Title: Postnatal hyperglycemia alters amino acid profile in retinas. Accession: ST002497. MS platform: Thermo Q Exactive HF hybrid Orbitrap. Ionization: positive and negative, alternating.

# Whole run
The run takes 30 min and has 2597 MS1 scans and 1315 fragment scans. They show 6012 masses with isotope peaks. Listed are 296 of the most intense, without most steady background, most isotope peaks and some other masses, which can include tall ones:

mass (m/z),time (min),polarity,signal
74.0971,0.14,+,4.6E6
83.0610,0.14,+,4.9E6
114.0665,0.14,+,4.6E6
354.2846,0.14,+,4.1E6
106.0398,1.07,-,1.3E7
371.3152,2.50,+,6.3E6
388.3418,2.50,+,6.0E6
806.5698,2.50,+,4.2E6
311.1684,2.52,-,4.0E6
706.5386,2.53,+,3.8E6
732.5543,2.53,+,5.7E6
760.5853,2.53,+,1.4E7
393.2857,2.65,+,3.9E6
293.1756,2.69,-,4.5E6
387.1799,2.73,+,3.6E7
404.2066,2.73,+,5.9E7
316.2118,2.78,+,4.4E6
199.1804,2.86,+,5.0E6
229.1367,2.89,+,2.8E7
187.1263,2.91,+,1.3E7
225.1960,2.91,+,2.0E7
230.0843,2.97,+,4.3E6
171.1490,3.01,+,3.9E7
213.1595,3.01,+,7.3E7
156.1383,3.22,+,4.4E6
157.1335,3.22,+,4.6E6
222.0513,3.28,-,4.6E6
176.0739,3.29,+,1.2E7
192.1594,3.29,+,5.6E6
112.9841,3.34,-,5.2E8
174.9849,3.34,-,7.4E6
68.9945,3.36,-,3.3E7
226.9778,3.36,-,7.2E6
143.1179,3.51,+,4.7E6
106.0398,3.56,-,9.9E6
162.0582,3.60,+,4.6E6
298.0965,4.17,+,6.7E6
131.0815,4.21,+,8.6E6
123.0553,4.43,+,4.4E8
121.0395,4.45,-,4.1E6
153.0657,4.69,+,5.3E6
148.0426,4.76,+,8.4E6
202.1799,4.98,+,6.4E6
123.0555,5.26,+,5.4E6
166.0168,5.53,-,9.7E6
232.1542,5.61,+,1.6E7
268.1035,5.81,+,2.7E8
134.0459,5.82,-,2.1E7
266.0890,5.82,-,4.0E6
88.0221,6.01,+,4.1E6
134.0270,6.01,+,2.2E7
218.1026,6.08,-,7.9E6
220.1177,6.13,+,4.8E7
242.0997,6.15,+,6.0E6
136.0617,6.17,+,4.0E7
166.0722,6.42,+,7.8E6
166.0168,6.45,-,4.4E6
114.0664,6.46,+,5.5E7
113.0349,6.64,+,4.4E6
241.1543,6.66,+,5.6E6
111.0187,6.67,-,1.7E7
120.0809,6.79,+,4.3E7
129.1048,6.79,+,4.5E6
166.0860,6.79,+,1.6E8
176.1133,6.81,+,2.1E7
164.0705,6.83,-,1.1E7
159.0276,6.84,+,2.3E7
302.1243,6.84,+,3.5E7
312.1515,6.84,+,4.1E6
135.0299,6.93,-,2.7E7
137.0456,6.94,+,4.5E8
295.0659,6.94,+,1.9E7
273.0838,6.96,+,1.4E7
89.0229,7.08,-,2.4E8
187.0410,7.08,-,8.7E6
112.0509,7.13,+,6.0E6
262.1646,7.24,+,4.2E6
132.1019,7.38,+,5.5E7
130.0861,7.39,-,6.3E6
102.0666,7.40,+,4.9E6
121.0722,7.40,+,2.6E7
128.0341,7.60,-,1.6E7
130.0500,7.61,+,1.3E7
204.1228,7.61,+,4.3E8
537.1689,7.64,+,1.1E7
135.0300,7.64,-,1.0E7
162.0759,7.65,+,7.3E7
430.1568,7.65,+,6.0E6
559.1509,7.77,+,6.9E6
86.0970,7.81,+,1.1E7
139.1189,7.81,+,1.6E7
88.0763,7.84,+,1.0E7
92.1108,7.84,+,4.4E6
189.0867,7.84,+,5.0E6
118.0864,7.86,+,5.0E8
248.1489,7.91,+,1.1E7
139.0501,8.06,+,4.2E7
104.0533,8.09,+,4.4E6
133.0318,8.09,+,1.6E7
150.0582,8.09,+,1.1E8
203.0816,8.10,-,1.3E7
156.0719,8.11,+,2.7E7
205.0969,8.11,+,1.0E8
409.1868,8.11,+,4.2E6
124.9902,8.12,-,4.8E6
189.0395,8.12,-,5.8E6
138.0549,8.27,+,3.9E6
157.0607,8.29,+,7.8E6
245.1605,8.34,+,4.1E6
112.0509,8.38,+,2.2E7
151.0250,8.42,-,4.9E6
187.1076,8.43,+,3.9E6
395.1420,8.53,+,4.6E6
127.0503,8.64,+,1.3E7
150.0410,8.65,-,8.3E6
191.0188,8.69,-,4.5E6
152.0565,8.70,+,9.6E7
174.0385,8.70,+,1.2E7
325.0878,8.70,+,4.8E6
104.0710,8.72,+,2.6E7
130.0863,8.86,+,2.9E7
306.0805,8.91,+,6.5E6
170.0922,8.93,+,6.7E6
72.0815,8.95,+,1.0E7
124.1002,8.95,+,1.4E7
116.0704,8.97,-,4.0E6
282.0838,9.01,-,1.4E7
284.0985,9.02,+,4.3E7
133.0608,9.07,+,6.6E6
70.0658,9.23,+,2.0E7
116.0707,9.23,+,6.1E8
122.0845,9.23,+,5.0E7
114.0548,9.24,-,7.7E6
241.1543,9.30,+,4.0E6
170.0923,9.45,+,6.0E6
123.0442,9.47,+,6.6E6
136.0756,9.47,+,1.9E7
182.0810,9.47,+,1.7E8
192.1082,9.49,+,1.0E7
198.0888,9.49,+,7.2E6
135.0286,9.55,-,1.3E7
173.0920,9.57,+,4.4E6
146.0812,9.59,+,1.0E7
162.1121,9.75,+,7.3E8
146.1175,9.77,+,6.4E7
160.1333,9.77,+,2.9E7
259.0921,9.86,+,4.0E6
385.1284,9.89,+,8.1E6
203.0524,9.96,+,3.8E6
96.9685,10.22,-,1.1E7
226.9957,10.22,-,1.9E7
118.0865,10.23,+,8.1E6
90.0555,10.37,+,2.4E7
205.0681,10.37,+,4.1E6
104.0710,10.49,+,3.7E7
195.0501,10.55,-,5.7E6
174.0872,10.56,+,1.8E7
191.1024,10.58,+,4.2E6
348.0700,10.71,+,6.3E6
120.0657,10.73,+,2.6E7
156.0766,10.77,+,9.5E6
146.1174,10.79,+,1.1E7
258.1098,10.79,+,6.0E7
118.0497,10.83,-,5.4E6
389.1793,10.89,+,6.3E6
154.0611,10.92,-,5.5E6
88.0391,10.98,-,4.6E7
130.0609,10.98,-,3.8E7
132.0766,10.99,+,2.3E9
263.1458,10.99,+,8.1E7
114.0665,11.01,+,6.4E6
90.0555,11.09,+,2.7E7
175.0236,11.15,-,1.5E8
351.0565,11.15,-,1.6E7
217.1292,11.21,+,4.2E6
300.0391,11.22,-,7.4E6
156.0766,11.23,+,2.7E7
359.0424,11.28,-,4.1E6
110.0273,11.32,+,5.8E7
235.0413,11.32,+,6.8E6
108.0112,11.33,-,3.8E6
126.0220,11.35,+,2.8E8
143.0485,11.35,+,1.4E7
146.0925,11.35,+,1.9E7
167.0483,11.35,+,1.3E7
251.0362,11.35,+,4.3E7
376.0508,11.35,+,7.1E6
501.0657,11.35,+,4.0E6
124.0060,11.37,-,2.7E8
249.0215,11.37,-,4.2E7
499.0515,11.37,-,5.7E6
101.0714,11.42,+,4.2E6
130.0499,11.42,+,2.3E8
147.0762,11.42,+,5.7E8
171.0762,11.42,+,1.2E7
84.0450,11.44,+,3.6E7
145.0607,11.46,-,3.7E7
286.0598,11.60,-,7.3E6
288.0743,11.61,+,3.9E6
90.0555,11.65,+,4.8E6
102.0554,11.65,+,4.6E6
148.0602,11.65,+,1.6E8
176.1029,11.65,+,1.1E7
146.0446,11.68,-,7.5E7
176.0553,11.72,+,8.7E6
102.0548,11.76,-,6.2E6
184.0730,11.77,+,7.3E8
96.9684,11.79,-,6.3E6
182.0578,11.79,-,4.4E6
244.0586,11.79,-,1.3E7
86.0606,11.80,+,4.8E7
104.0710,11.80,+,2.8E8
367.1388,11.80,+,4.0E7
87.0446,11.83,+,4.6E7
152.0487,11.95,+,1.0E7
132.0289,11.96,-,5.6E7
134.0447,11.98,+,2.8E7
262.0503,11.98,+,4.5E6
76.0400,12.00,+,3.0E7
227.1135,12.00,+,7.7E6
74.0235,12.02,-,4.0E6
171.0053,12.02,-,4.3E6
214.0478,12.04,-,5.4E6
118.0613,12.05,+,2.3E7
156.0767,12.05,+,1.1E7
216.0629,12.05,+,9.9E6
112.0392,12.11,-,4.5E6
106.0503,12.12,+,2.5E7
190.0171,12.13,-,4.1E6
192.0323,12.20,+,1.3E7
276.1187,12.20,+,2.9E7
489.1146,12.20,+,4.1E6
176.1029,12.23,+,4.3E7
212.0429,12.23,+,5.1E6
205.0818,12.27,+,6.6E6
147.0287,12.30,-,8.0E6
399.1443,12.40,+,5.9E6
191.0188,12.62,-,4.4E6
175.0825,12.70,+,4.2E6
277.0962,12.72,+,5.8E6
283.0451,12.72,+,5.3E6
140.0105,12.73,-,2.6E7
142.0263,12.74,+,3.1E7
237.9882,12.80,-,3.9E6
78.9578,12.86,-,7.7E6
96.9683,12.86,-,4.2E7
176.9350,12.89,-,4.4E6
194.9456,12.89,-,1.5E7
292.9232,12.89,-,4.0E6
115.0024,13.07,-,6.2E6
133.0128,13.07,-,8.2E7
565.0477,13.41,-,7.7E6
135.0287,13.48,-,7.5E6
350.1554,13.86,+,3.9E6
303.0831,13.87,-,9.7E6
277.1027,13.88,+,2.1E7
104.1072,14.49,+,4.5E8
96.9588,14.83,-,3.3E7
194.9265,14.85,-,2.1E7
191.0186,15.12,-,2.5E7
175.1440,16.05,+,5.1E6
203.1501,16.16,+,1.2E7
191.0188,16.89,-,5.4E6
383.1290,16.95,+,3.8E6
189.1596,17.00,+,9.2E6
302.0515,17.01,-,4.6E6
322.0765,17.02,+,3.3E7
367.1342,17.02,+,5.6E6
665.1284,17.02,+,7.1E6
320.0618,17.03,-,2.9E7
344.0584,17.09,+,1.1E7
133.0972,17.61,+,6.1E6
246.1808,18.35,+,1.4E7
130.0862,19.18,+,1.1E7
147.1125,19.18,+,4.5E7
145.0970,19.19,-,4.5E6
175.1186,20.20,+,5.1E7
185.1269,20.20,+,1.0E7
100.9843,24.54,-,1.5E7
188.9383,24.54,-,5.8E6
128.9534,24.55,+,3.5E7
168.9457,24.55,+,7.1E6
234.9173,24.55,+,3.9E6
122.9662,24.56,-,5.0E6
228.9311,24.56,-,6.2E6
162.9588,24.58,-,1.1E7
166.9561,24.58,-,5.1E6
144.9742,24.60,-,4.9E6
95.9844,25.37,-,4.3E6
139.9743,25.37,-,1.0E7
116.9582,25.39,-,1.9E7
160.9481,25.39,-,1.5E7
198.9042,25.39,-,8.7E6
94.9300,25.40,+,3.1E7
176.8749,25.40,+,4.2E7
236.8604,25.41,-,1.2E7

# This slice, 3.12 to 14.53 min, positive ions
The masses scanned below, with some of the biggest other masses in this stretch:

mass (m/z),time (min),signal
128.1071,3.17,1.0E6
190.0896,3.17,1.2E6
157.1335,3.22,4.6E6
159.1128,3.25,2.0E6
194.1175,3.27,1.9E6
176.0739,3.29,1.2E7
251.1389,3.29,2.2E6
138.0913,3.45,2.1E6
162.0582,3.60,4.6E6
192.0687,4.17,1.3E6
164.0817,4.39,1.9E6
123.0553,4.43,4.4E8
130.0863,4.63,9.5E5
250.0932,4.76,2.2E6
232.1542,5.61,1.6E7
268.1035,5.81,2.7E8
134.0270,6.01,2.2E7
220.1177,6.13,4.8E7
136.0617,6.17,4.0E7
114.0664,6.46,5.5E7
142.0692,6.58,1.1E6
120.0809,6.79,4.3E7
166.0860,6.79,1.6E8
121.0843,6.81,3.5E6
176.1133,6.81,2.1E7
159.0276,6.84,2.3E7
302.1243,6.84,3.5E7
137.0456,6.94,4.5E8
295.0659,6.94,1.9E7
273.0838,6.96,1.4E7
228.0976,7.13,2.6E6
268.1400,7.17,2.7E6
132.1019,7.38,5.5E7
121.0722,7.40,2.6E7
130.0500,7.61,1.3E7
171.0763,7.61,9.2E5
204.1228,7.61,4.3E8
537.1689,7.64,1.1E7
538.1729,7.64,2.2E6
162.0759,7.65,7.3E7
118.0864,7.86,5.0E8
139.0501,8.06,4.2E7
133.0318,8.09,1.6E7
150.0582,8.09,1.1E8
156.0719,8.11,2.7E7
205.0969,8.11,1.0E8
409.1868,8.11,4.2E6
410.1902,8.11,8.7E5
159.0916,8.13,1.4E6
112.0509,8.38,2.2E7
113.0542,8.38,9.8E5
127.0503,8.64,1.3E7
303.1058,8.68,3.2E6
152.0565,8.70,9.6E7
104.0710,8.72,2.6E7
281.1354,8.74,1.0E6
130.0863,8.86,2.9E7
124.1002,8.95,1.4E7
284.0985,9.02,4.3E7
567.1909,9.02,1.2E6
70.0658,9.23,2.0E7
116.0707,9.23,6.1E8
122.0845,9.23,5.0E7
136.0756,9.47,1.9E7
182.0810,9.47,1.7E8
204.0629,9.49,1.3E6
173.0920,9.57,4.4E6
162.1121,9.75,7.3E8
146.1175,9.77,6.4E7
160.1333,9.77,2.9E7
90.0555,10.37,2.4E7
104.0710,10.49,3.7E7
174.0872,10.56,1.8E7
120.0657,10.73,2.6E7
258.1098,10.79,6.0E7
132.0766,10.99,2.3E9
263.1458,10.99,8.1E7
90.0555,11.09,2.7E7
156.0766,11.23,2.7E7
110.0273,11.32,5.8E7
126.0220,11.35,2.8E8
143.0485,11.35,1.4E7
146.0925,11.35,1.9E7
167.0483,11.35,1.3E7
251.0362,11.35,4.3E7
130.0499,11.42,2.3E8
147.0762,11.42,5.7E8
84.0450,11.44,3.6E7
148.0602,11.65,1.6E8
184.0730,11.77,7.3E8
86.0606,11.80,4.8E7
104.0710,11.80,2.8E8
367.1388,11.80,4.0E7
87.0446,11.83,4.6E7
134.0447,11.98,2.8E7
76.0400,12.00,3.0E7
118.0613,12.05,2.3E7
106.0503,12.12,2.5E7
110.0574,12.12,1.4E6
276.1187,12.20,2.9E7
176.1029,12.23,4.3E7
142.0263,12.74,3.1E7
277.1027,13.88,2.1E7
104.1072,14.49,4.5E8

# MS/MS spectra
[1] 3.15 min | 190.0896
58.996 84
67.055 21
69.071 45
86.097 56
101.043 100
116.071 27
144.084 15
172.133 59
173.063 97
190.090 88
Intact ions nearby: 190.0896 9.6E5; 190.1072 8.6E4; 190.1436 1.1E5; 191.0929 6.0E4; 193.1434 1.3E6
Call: Ion C8H16NO2S+, likely [M+H]+ of C8H15NO2S; structure open. Likely class: Carboxylic acids and derivatives.
Fragment ions:
58.996 C2H3S+
67.055 C5H7+
69.071 C5H9+
86.097 C5H12N+
101.043 C5H9S+ (C3H7NO2 lost)
116.071 C5H10NO2+ (C3H6S lost)
144.084 C7H14NS+ (CH2O2 lost)
173.063 C8H13O2S+ (NH3 lost)
190.090 C8H16NO2S+ (precursor)

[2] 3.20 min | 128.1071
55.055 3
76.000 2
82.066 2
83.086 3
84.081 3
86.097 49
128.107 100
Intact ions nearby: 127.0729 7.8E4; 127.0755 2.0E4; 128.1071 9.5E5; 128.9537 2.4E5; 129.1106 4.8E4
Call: Ion formula C7H14NO+; adduct and structure open.
Fragment ions:
55.055 C4H7+ (C3H7NO lost)
82.066 C5H8N+ (C2H6O lost)
83.086 C6H11+ (CH3NO lost)
84.081 C5H10N+ (C2H4O lost)
86.097 C5H12N+ (C2H2O lost)
128.107 C7H14NO+ (precursor)

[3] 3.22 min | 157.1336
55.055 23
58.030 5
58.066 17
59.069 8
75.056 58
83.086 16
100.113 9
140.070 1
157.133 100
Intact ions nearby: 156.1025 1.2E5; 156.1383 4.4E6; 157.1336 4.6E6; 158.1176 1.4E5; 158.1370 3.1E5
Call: Ion C8H17N2O+, likely [M+H]+ of C8H16N2O; structure open.
Fragment ions:
55.055 C4H7+
58.030 C2H4NO+ (C6H13N lost)
58.066 C3H8N+ (C5H9NO lost)
75.056 C2H7N2O+ (C6H10 lost)
83.086 C6H11+ (C2H6N2O lost)
100.113 C6H14N+ (C2H3NO lost)
157.133 C8H17N2O+ (precursor)
Possible structures for C8H16N2O [M+H]+ (probability):
36% 1-cyclohexyl-3-methylurea, CNC(=O)NC1CCCCC1
64% not listed

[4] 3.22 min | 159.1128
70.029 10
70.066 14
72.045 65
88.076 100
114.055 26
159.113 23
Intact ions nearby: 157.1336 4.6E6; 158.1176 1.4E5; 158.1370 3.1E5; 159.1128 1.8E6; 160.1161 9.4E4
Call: Ion C7H15N2O2+, likely [M+H]+ of C7H14N2O2; structure open.
Fragment ions:
70.029 C3H4NO+ (C4H11NO lost)
70.066 C4H8N+ (C3H7NO2 lost)
72.045 C3H6NO+ (C4H9NO lost)
88.076 C4H10NO+ (C3H5NO lost)
114.055 C5H8NO2+ (C2H7N lost)
159.113 C7H15N2O2+ (precursor)
Possible structures for C7H14N2O2 [M+H]+ (probability):
35% N-ethylmorpholine-4-carboxamide, CCNC(=O)N1CCOCC1
65% not listed

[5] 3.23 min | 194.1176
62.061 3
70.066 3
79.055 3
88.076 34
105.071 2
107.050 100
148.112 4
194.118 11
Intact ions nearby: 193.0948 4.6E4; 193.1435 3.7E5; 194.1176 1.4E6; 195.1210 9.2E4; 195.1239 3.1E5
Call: Ion C11H16NO2+, likely [M+H]+ of C11H15NO2; structure open.
Fragment ions:
88.076 C4H10NO+
107.050 C7H7O+ (C4H9NO lost)
148.112 C10H14N+ (CH2O2 lost)
194.118 C11H16NO2+ (precursor)
Possible structures for C11H15NO2 [M+H]+ (probability):
14% 2-(morpholin-4-ylmethyl)phenol, Oc1ccccc1CN1CCOCC1
86% not listed

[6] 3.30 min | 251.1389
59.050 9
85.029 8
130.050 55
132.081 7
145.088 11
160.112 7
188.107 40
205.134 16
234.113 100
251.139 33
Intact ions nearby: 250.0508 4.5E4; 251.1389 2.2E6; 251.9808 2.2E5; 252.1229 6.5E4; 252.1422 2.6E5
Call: Ion C13H19N2O3+, likely [M+H]+ of C13H18N2O3; structure open. Likely class: Carboxylic acids and derivatives.
Fragment ions:
59.050 C3H7O+
85.029 C4H5O2+
130.050 C5H8NO3+
132.081 C9H10N+
145.088 C10H11N+•
160.112 C11H14N+ (C2H5NO3 lost)
188.107 C12H14NO+ (CH5NO2 lost)
205.134 C12H17N2O+ (CH2O2 lost)
234.113 C13H16NO3+ (NH3 lost)
251.139 C13H19N2O3+ (precursor)
Possible structures for C13H18N2O3 [M+H]+ (probability):
15% Cc1cccc(C)c1NC(CCC(N)=O)C(=O)O (in silico)
7% 5-amino-5-oxo-2-(2-phenylethylamino)pentanoic acid, NC(=O)CCC(NCCc1ccccc1)C(=O)O
78% not listed

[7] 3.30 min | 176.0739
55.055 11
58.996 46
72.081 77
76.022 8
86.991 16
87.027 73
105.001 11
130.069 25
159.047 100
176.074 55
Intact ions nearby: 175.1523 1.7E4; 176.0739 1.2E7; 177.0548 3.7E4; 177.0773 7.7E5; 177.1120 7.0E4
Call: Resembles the [M+H]+ spectrum of S-allyl-L-cysteine (C=CCSCC(N)C(=O)O, m/z 162.0583); the precursor differs by +CH2. That gives C7H13NO2S ([M+H]+). The link is tentative.
Fragment ions:
55.055 C4H7+
58.996 C2H3S+
86.991 C3H3OS+ (C4H11NO lost)
87.027 C4H7S+ (C3H7NO2 lost)
130.069 C6H12NS+ (CH2O2 lost)
159.047 C7H11O2S+ (NH3 lost)
176.074 C7H14NO2S+ (precursor)

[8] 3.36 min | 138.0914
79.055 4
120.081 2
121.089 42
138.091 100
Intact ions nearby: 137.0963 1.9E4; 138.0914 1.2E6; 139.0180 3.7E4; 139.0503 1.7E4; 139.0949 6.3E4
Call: Ion formula C8H12NO+; adduct and structure open.
Fragment ions:
79.055 C6H7+ (C2H5NO lost)
120.081 C8H10N+ (H2O lost)
121.089 C8H11N+•
138.091 C8H12NO+ (precursor)
Possible structures (probability):
9% 2,4,6-Trimethylpyridine 1-oxide, Cc1cc(C)[n+]([O-])c(C)c1 as [M+H]+
5% 1-hydroxy-2,4,5-trimethylpyridin-1-ium, Cc1cc(C)[n+](O)cc1C as [M]+
5% 1-hydroxy-3,4,5-trimethylpyridin-1-ium, Cc1c[n+](O)cc(C)c1C as [M]+
81% not listed

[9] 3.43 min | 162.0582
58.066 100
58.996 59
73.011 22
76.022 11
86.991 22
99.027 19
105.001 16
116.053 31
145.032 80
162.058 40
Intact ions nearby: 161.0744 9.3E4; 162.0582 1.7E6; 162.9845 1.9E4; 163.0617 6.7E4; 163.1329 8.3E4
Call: Ion C6H12NO2S+, likely [M+H]+ of C6H11NO2S; structure open. Likely class: Carboxylic acids and derivatives.
Fragment ions:
58.066 C3H8N+
58.996 C2H3S+
73.011 C3H5S+ (C3H7NO2 lost)
76.022 C2H6NS+ (C4H6O2 lost)
86.991 C3H3OS+ (C3H9NO lost)
99.027 C5H7S+ (CH5NO2 lost)
105.001 C3H5O2S+ (C3H7N lost)
116.053 C5H10NS+ (CH2O2 lost)
145.032 C6H9O2S+ (NH3 lost)
162.058 C6H12NO2S+ (precursor)
Possible structures for C6H11NO2S [M+H]+ (probability):
36% CC1(C)NC(C(=O)O)CS1
16% 2-ethyl-1,3-thiazolidine-4-carboxylic acid, CCC1NC(C(=O)O)CS1
48% not listed

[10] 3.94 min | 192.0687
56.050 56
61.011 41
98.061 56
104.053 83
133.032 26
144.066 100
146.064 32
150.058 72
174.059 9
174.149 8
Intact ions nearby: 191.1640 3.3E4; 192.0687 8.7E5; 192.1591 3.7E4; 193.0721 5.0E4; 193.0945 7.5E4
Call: Level 2: N-acetyl-dl-methionine | C7H13NO3S | [M+H]+ | C(CC(N=C(C)O)C(=O)O)SC Ambiguous: CCCC(=O)NC(CS)C(=O)O fits too. (Organic acids and derivatives / Carboxylic acids and derivatives).
Fragment ions:
56.050 C3H6N+
61.011 C2H5S+
98.061 C5H8NO+ (C2H6O2S lost)
104.053 C4H10NS+ (C3H4O3 lost)
133.032 C5H9O2S+ (C2H5NO lost)
144.066 C6H10NO3+ (CH4S lost)
146.064 C6H12NOS+ (CH2O2 lost)
150.058 C5H12NO2S+ (C2H2O lost)

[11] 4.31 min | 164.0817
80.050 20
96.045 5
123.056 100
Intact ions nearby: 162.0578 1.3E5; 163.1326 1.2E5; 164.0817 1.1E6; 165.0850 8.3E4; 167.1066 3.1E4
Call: Ion formula C8H10N3O+; adduct and structure open. Likely class: Pyridines and derivatives.
Fragment ions:
80.050 C5H6N+ (C3H4N2O lost)
96.045 C5H6NO+ (C3H4N2 lost)
123.056 C6H7N2O+ (C2H3N lost)

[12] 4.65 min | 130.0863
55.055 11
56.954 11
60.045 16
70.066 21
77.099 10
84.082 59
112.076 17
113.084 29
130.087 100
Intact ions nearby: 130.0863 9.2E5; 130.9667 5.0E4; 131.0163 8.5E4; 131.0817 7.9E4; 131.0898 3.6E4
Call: Ion formula C6H12NO2+; adduct and structure open.
Fragment ions:
55.055 C4H7+ (C2H5NO2 lost)
60.045 C2H6NO+ (C4H6O lost)
70.066 C4H8N+ (C2H4O2 lost)
84.082 C5H10N+ (CH2O2 lost)
112.076 C6H10NO+ (H2O lost)
130.087 C6H12NO2+ (precursor)

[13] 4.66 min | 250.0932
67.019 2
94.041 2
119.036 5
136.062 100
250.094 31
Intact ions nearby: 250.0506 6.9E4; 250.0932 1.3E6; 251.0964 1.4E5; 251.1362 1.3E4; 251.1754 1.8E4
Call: Ion C10H12N5O3+, likely [M+H]+ of C10H11N5O3; structure open.
Fragment ions:
119.036 C5H3N4+
136.062 C5H6N5+
250.094 C10H12N5O3+ (precursor)
Possible structures for C10H11N5O3 [M+H]+ (probability):
10% Nc1ncnc2c1ncn2C1OC(CO)C=C1O
6% Nc1ncnc2c1ncn2C1C=C(O)C(CO)O1 (in silico)
3% Nc1ncnc2c1ncn2C1OC(CO)C2OC21
81% not listed

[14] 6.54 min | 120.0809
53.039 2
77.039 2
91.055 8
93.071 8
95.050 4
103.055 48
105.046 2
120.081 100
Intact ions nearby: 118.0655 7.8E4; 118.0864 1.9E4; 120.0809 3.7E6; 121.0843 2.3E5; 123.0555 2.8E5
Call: Ion formula C8H10N+; adduct and structure open.
Fragment ions:
53.039 C4H5+ (C4H5N lost)
77.039 C6H5+ (C2H5N lost)
91.055 C7H7+ (CH3N lost)
93.071 C7H9+ (HCN lost)
103.055 C8H7+ (NH3 lost)
120.081 C8H10N+ (precursor)

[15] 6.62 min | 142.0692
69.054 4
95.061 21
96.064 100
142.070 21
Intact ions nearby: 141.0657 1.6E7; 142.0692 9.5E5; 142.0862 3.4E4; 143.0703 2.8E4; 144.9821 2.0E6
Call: Ion formula C6H9N2O2+; adduct and structure open. What was isolated is the M+1 isotope of that ion.

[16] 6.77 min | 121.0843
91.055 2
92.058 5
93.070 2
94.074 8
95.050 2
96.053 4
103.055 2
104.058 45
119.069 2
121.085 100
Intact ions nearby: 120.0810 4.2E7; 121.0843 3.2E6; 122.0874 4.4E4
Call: Precursor loses NH3 to 104.058, HCN to 94.074.

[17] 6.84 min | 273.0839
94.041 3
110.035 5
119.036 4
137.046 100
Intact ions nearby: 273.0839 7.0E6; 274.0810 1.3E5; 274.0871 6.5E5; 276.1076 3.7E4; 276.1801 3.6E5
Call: Ion formula C10H9N8O2+; adduct and structure open. Likely class: Imidazopyrimidines.
Fragment ions:
110.035 C4H4N3O+
137.046 C5H5N4O+

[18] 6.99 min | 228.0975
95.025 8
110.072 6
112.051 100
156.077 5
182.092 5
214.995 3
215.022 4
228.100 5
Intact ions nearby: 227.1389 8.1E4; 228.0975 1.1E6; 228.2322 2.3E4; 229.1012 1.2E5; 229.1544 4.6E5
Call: Ion C9H14N3O4+, likely [M+H]+ of C9H13N3O4; structure open. Likely class: Pyrimidine nucleosides.
Fragment ions:
95.025 C4H3N2O+
110.072 C5H8N3+
112.051 C4H6N3O+
156.077 C6H10N3O2+ (C3H4O2 lost)
182.092 C8H12N3O2+ (CH2O2 lost)
228.100 C9H14N3O4+ (precursor)
Possible structures for C9H13N3O4 [M+H]+ (probability):
38% Deoxycytidine, N=c1ccn(C2CC(O)C(CO)O2)c(O)n1
4% Nc1ccn(C2COC(CO)CO2)c(=O)n1
58% not listed

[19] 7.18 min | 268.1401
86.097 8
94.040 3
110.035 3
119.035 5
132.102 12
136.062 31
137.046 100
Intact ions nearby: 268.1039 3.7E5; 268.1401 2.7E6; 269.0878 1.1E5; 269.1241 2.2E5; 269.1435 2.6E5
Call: Ion C11H18N5O3+, likely [M+H]+ of C11H17N5O3; structure open. Likely class: Carboxylic acids and derivatives.
Fragment ions:
86.097 C5H12N+
119.035 C5H3N4+
132.102 C6H14NO2+
136.062 C5H6N5+
137.046 C5H5N4O+

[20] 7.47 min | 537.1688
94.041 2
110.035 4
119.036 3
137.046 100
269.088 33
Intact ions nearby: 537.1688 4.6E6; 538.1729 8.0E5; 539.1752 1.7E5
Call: Ion formula C20H25N8O10+; adduct and structure open. Likely class: Purine nucleosides.
Fragment ions:
110.035 C4H4N3O+
137.046 C5H5N4O+

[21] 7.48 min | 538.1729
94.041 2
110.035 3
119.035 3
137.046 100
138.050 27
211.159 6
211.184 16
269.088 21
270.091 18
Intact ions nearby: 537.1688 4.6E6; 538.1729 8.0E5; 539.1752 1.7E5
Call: Ion formula C20H25N8O10+; adduct and structure open. What was isolated is the M+1 isotope of that ion.

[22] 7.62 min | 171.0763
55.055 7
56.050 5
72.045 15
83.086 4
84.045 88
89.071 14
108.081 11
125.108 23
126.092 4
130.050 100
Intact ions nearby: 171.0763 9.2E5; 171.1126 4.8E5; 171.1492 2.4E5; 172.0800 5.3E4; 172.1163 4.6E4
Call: Ion formula C7H11N2O3+; adduct and structure open. Likely class: Carboxylic acids and derivatives.
Fragment ions:
55.055 C4H7+
56.050 C3H6N+
72.045 C3H6NO+ (C4H5NO2 lost)
83.086 C6H11+ (CN2O3 lost)
84.045 C4H6NO+ (C3H5NO2 lost)
89.071 C3H9N2O+ (C4H2O2 lost)
130.050 C5H8NO3+ (C2H3N lost)

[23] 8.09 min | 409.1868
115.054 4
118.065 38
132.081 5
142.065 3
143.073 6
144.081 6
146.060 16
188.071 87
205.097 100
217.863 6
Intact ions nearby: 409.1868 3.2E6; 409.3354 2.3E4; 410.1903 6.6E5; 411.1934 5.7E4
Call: Ion formula C22H25N4O4+; adduct and structure open.
Fragment ions:
118.065 C8H8N+
132.081 C9H10N+
144.081 C10H10N+
146.060 C9H8NO+
188.071 C11H10NO2+
205.097 C11H13N2O2+

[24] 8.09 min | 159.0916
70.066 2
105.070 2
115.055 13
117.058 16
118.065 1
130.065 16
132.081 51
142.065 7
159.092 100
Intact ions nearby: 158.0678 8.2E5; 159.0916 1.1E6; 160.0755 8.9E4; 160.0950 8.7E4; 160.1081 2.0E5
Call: Ion C10H11N2+, likely [M+H]+ of C10H10N2; structure open.
Fragment ions:
115.055 C9H7+ (CH4N2 lost)
117.058 C8H7N+•
130.065 C9H8N+ (CH3N lost)
132.081 C9H10N+ (HCN lost)
142.065 C10H8N+ (NH3 lost)
159.092 C10H11N2+ (precursor)
Possible structures for C10H10N2 [M+H]+ (probability):
15% 1,2,3,4-tetrahydropyrrolo[2,3-b]indole, c1ccc2c3c([nH]c2c1)NCC3
85% not listed

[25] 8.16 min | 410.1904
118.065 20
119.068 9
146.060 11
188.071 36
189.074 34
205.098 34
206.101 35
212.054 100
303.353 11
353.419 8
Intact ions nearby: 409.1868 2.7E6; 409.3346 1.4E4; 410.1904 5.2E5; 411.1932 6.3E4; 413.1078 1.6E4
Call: Best ion formula, uncertain: C22H25N4O4+. What was isolated is the M+1 isotope of that ion.

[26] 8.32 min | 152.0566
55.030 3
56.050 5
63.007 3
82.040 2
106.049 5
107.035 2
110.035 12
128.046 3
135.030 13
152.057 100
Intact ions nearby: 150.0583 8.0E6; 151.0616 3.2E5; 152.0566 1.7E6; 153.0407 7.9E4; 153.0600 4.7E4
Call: Ion formula C5H6N5O+; adduct and structure open. Likely class: Imidazopyrimidines.
Fragment ions:
55.030 C2H3N2+ (C3H3N3O lost)
56.050 C3H6N+ (C2N4O lost)
82.040 C3H4N3+ (C2H2N2O lost)
107.035 C4H3N4+ (CH3NO lost)
110.035 C4H4N3O+ (CH2N2 lost)
135.030 C5H3N4O+ (NH3 lost)
152.057 C5H6N5O+ (precursor)

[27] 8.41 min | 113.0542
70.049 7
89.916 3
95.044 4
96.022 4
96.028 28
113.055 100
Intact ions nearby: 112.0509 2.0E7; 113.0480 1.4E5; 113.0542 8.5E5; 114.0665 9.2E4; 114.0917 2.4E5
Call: Precursor loses NH3 to 96.028, H2O to 95.044, HNCO to 70.049.

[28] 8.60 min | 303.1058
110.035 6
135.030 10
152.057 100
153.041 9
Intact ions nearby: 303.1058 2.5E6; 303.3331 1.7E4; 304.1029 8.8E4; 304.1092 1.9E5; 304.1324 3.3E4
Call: This mass peaks at the same time as that of scan 26, and the two masses fit one molecule, C5H5N5O, as [M+H]+ there and [2M+H]+ here. The ion is then C10H11N10O2+.
Fragment ions:
110.035 C4H4N3O+
135.030 C5H3N4O+
152.057 C5H6N5O+
153.041 C5H5N4O2+

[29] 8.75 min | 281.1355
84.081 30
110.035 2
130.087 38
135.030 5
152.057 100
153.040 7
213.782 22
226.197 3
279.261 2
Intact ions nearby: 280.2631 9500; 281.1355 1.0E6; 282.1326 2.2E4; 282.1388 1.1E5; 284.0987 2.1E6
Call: Ion C11H17N6O3+, likely [M+H]+ of C11H16N6O3; structure open.
Fragment ions:
84.081 C5H10N+
130.087 C6H12NO2+
135.030 C5H3N4O+
152.057 C5H6N5O+
153.040 C5H5N4O2+

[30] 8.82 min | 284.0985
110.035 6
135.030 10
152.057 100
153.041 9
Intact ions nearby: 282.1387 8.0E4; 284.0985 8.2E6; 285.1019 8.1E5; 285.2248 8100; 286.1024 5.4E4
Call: Ion C10H14N5O5+, likely [M+H]+ of C10H13N5O5; structure open. Likely class: Purine nucleosides.
Fragment ions:
110.035 C4H4N3O+
135.030 C5H3N4O+
152.057 C5H6N5O+
153.041 C5H5N4O2+
Possible structures for C10H13N5O5 [M+H]+ (probability):
43% Guanosine, Nc1nc2c(ncn2C2OC(CO)C(O)C2O)c(=O)[nH]1
57% not listed

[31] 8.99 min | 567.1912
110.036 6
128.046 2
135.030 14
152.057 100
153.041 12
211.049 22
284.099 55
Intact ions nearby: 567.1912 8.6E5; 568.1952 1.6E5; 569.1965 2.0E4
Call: Elutes with scan 30, and the two masses fit one molecule, C10H13N5O5, as [M+H]+ there and [2M+H]+ here. The ion is then C20H27N10O10+.
Fragment ions:
110.036 C4H4N3O+
135.030 C5H3N4O+
152.057 C5H6N5O+
153.041 C5H5N4O2+

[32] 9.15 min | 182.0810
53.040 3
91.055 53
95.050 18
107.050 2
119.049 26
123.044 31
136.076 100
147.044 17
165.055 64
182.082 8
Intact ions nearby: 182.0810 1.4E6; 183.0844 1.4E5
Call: [M+H]+, C9H11NO3, O=C(O)C(N)Cc1ccc(O)cc1, Tyrosine [level 2]. Compound class: Organic acids and derivatives > Carboxylic acids and derivatives.
Fragment ions:
91.055 C7H7+ (C2H5NO3 lost)
95.050 C6H7O+ (C3H5NO2 lost)
107.050 C7H7O+ (C2H5NO2 lost)
119.049 C8H7O+ (CH5NO2 lost)
123.044 C7H7O2+ (C2H5NO lost)
136.076 C8H10NO+ (CH2O2 lost)
147.044 C9H7O2+ (H2O + NH3 lost)
165.055 C9H9O3+ (NH3 lost)
182.082 C9H12NO3+ (precursor)

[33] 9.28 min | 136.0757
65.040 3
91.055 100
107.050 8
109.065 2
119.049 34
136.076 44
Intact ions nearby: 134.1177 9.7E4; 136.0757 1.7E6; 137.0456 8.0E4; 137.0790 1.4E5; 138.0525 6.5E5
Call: Elutes with scan 32, whose fragments include this mass, so it may be a piece formed before the scan. Without that clue: Ion formula C8H10NO+; adduct and structure open.
Fragment ions:
91.055 C7H7+ (CH3NO lost)
107.050 C7H7O+ (CH3N lost)
119.049 C8H7O+ (NH3 lost)
136.076 C8H10NO+ (precursor)

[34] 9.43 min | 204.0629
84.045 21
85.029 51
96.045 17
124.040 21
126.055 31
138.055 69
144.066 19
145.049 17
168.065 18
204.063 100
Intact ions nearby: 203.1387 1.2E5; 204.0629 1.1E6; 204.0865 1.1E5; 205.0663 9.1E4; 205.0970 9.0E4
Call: This mass peaks at the same time as that of scan 32, and the two masses fit one molecule, C9H11NO3, as [M+H]+ there and [M+Na]+ here. So this ion is probably C9H11NNaO3+.
Fragment ions:
84.045 C4H6NO+
85.029 C4H5O2+
96.045 C5H6NO+
124.040 C6H6NO2+ (C3H5NaO lost)
126.055 C6H8NO2+ (C3H3NaO lost)
138.055 C7H8NO2+ (C2H3NaO lost)
144.066 C6H10NO3+ (C3HNa lost)
145.049 C7H8NNaO+•
168.065 C8H10NO3+ (CHNa lost)
204.063 C9H11NNaO3+ (precursor)

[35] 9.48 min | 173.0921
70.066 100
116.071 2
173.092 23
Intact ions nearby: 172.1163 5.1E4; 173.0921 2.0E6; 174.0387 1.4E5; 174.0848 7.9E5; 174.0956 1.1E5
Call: Ion C7H13N2O3+, likely [M+H]+ of C7H12N2O3; structure open. Likely class: Carboxylic acids and derivatives.
Fragment ions:
70.066 C4H8N+
173.092 C7H13N2O3+ (precursor)
Possible structures for C7H12N2O3 [M+H]+ (probability):
24% H-pro-gly-oh, O=C(O)CNC(=O)C1CCCN1
16% Glycyl-L-proline, NCC(=O)N1CCCC1C(=O)O
60% not listed

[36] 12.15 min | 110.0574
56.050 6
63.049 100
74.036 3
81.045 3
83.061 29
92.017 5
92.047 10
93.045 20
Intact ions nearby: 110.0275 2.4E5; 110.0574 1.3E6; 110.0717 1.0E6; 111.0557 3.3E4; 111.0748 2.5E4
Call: Unknown.

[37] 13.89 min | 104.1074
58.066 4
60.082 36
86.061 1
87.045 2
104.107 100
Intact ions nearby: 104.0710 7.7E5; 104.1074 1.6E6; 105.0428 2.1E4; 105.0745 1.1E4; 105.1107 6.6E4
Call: [M]+ of C5H14NO; a weak lead is Choline, C[N+](C)(C)CCO or something close to it. Likely class: Organonitrogen compounds.
Fragment ions:
58.066 C3H8N+ (C2H6O lost)
60.082 C3H10N+ (C2H4O lost)
104.107 C5H14NO+ (precursor)
Possible structures for C5H14NO [M]+ (probability):
47% Choline, C[N+](C)(C)CCO
53% not listed

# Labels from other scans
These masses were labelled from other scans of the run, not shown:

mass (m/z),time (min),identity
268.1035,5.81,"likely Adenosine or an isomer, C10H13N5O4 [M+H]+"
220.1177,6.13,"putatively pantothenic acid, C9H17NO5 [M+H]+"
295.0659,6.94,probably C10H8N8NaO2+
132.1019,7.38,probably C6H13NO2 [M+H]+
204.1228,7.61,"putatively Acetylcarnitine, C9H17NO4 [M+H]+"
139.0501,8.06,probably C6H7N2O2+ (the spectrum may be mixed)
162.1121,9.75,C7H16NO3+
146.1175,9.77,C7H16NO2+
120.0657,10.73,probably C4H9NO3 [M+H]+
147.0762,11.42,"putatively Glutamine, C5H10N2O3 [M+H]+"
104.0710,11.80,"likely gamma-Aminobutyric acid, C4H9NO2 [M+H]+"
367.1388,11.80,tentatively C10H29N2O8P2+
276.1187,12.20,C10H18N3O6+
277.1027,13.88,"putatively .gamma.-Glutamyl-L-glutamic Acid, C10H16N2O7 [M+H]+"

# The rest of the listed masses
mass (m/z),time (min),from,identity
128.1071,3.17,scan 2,C7H14NO+
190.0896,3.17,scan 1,probably C8H15NO2S [M+H]+
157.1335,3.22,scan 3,probably C8H16N2O [M+H]+
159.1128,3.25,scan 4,probably C7H14N2O2 [M+H]+
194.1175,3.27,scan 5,probably C11H15NO2 [M+H]+
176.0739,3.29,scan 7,probably C7H13NO2S [M+H]+
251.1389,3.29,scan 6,probably C13H18N2O3 [M+H]+
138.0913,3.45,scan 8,C8H12NO+
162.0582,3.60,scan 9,probably C6H11NO2S [M+H]+
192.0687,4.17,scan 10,"putatively N-acetyl-dl-methionine or an isomer, C7H13NO3S [M+H]+"
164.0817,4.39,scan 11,C8H10N3O+
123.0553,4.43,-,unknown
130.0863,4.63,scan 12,C6H12NO2+
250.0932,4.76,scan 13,probably C10H11N5O3 [M+H]+
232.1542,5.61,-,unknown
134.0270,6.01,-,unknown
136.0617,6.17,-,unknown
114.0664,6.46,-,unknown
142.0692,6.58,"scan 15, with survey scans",probably an isotope peak of 141.0657
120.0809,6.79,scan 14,C8H10N+
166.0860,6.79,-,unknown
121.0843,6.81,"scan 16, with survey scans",probably an isotope peak of 120.0809
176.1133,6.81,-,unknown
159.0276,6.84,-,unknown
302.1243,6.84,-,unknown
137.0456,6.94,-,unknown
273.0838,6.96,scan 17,C10H9N8O2+
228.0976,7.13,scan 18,probably C9H13N3O4 [M+H]+
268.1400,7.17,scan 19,probably C11H17N5O3 [M+H]+
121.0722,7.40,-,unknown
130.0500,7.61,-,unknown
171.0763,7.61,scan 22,C7H11N2O3+
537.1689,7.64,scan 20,C20H25N8O10+
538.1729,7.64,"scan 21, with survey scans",probably an isotope peak of 537.1689
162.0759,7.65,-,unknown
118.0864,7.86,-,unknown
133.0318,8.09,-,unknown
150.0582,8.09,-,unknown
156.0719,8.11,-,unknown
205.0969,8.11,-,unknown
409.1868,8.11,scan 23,C22H25N4O4+
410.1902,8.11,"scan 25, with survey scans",probably an isotope peak of 409.1868
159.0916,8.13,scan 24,probably C10H10N2 [M+H]+
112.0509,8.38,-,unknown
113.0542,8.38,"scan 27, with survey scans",probably an isotope peak of 112.0509
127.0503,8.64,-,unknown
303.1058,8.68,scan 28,C10H11N10O2+
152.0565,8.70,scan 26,C5H6N5O+
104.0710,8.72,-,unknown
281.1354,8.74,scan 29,probably C11H16N6O3 [M+H]+
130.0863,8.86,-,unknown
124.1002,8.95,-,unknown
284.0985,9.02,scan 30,probably C10H13N5O5 [M+H]+
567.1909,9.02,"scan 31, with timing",probably [2M+H]+ of the molecule that gives 284.0985 (C10H13N5O5)
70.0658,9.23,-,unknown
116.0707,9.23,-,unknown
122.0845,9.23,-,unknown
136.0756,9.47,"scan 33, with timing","C8H10NO+, probably an in-source fragment of the molecule that gives 182.0810 (putatively Tyrosine)"
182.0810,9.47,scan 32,"putatively Tyrosine, C9H11NO3 [M+H]+"
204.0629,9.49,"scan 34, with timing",probably [M+Na]+ of the molecule that gives 182.0810 (putatively Tyrosine)
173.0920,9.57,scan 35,probably C7H12N2O3 [M+H]+
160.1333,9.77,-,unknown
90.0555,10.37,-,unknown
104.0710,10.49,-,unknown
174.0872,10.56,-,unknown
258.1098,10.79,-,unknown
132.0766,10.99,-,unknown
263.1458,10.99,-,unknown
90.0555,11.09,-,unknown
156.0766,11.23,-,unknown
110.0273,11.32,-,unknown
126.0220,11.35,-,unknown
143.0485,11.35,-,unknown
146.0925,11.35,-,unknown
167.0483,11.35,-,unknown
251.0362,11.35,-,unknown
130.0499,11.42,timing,probably [M+H-NH3]+ of the molecule that gives 147.0762 (putatively Glutamine)
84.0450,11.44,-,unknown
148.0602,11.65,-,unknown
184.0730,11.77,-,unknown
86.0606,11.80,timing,probably [M+H-H2O]+ of the molecule that gives 104.0710 (likely gamma-Aminobutyric acid)
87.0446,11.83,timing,probably [M+H-NH3]+ of the molecule that gives 104.0710 (likely gamma-Aminobutyric acid)
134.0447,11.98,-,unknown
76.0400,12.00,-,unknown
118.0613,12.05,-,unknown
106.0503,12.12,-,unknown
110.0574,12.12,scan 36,unknown
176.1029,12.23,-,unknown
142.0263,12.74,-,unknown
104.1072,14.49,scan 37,"tentatively Choline or an isomer, C5H14NO [M]+"

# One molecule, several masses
- At 9.02 min, 2 masses probably come from one molecule, C10H13N5O5: 284.0985 [M+H]+ and 567.1909 [2M+H]+.
- At 9.47 min, 3 masses probably come from one molecule, putatively Tyrosine (C9H11NO3): 182.0810 [M+H]+, 204.0629 [M+Na]+ and 136.0756 fragment.
- At 11.42 min, 2 masses probably come from one molecule, putatively Glutamine (C5H10N2O3): 147.0762 [M+H]+ and 130.0499 [M+H-NH3]+.
- At 11.80 min, 3 masses probably come from one molecule, likely gamma-Aminobutyric acid (C4H9NO2): 104.0710 [M+H]+, 86.0606 [M+H-H2O]+ and 87.0446 [M+H-NH3]+.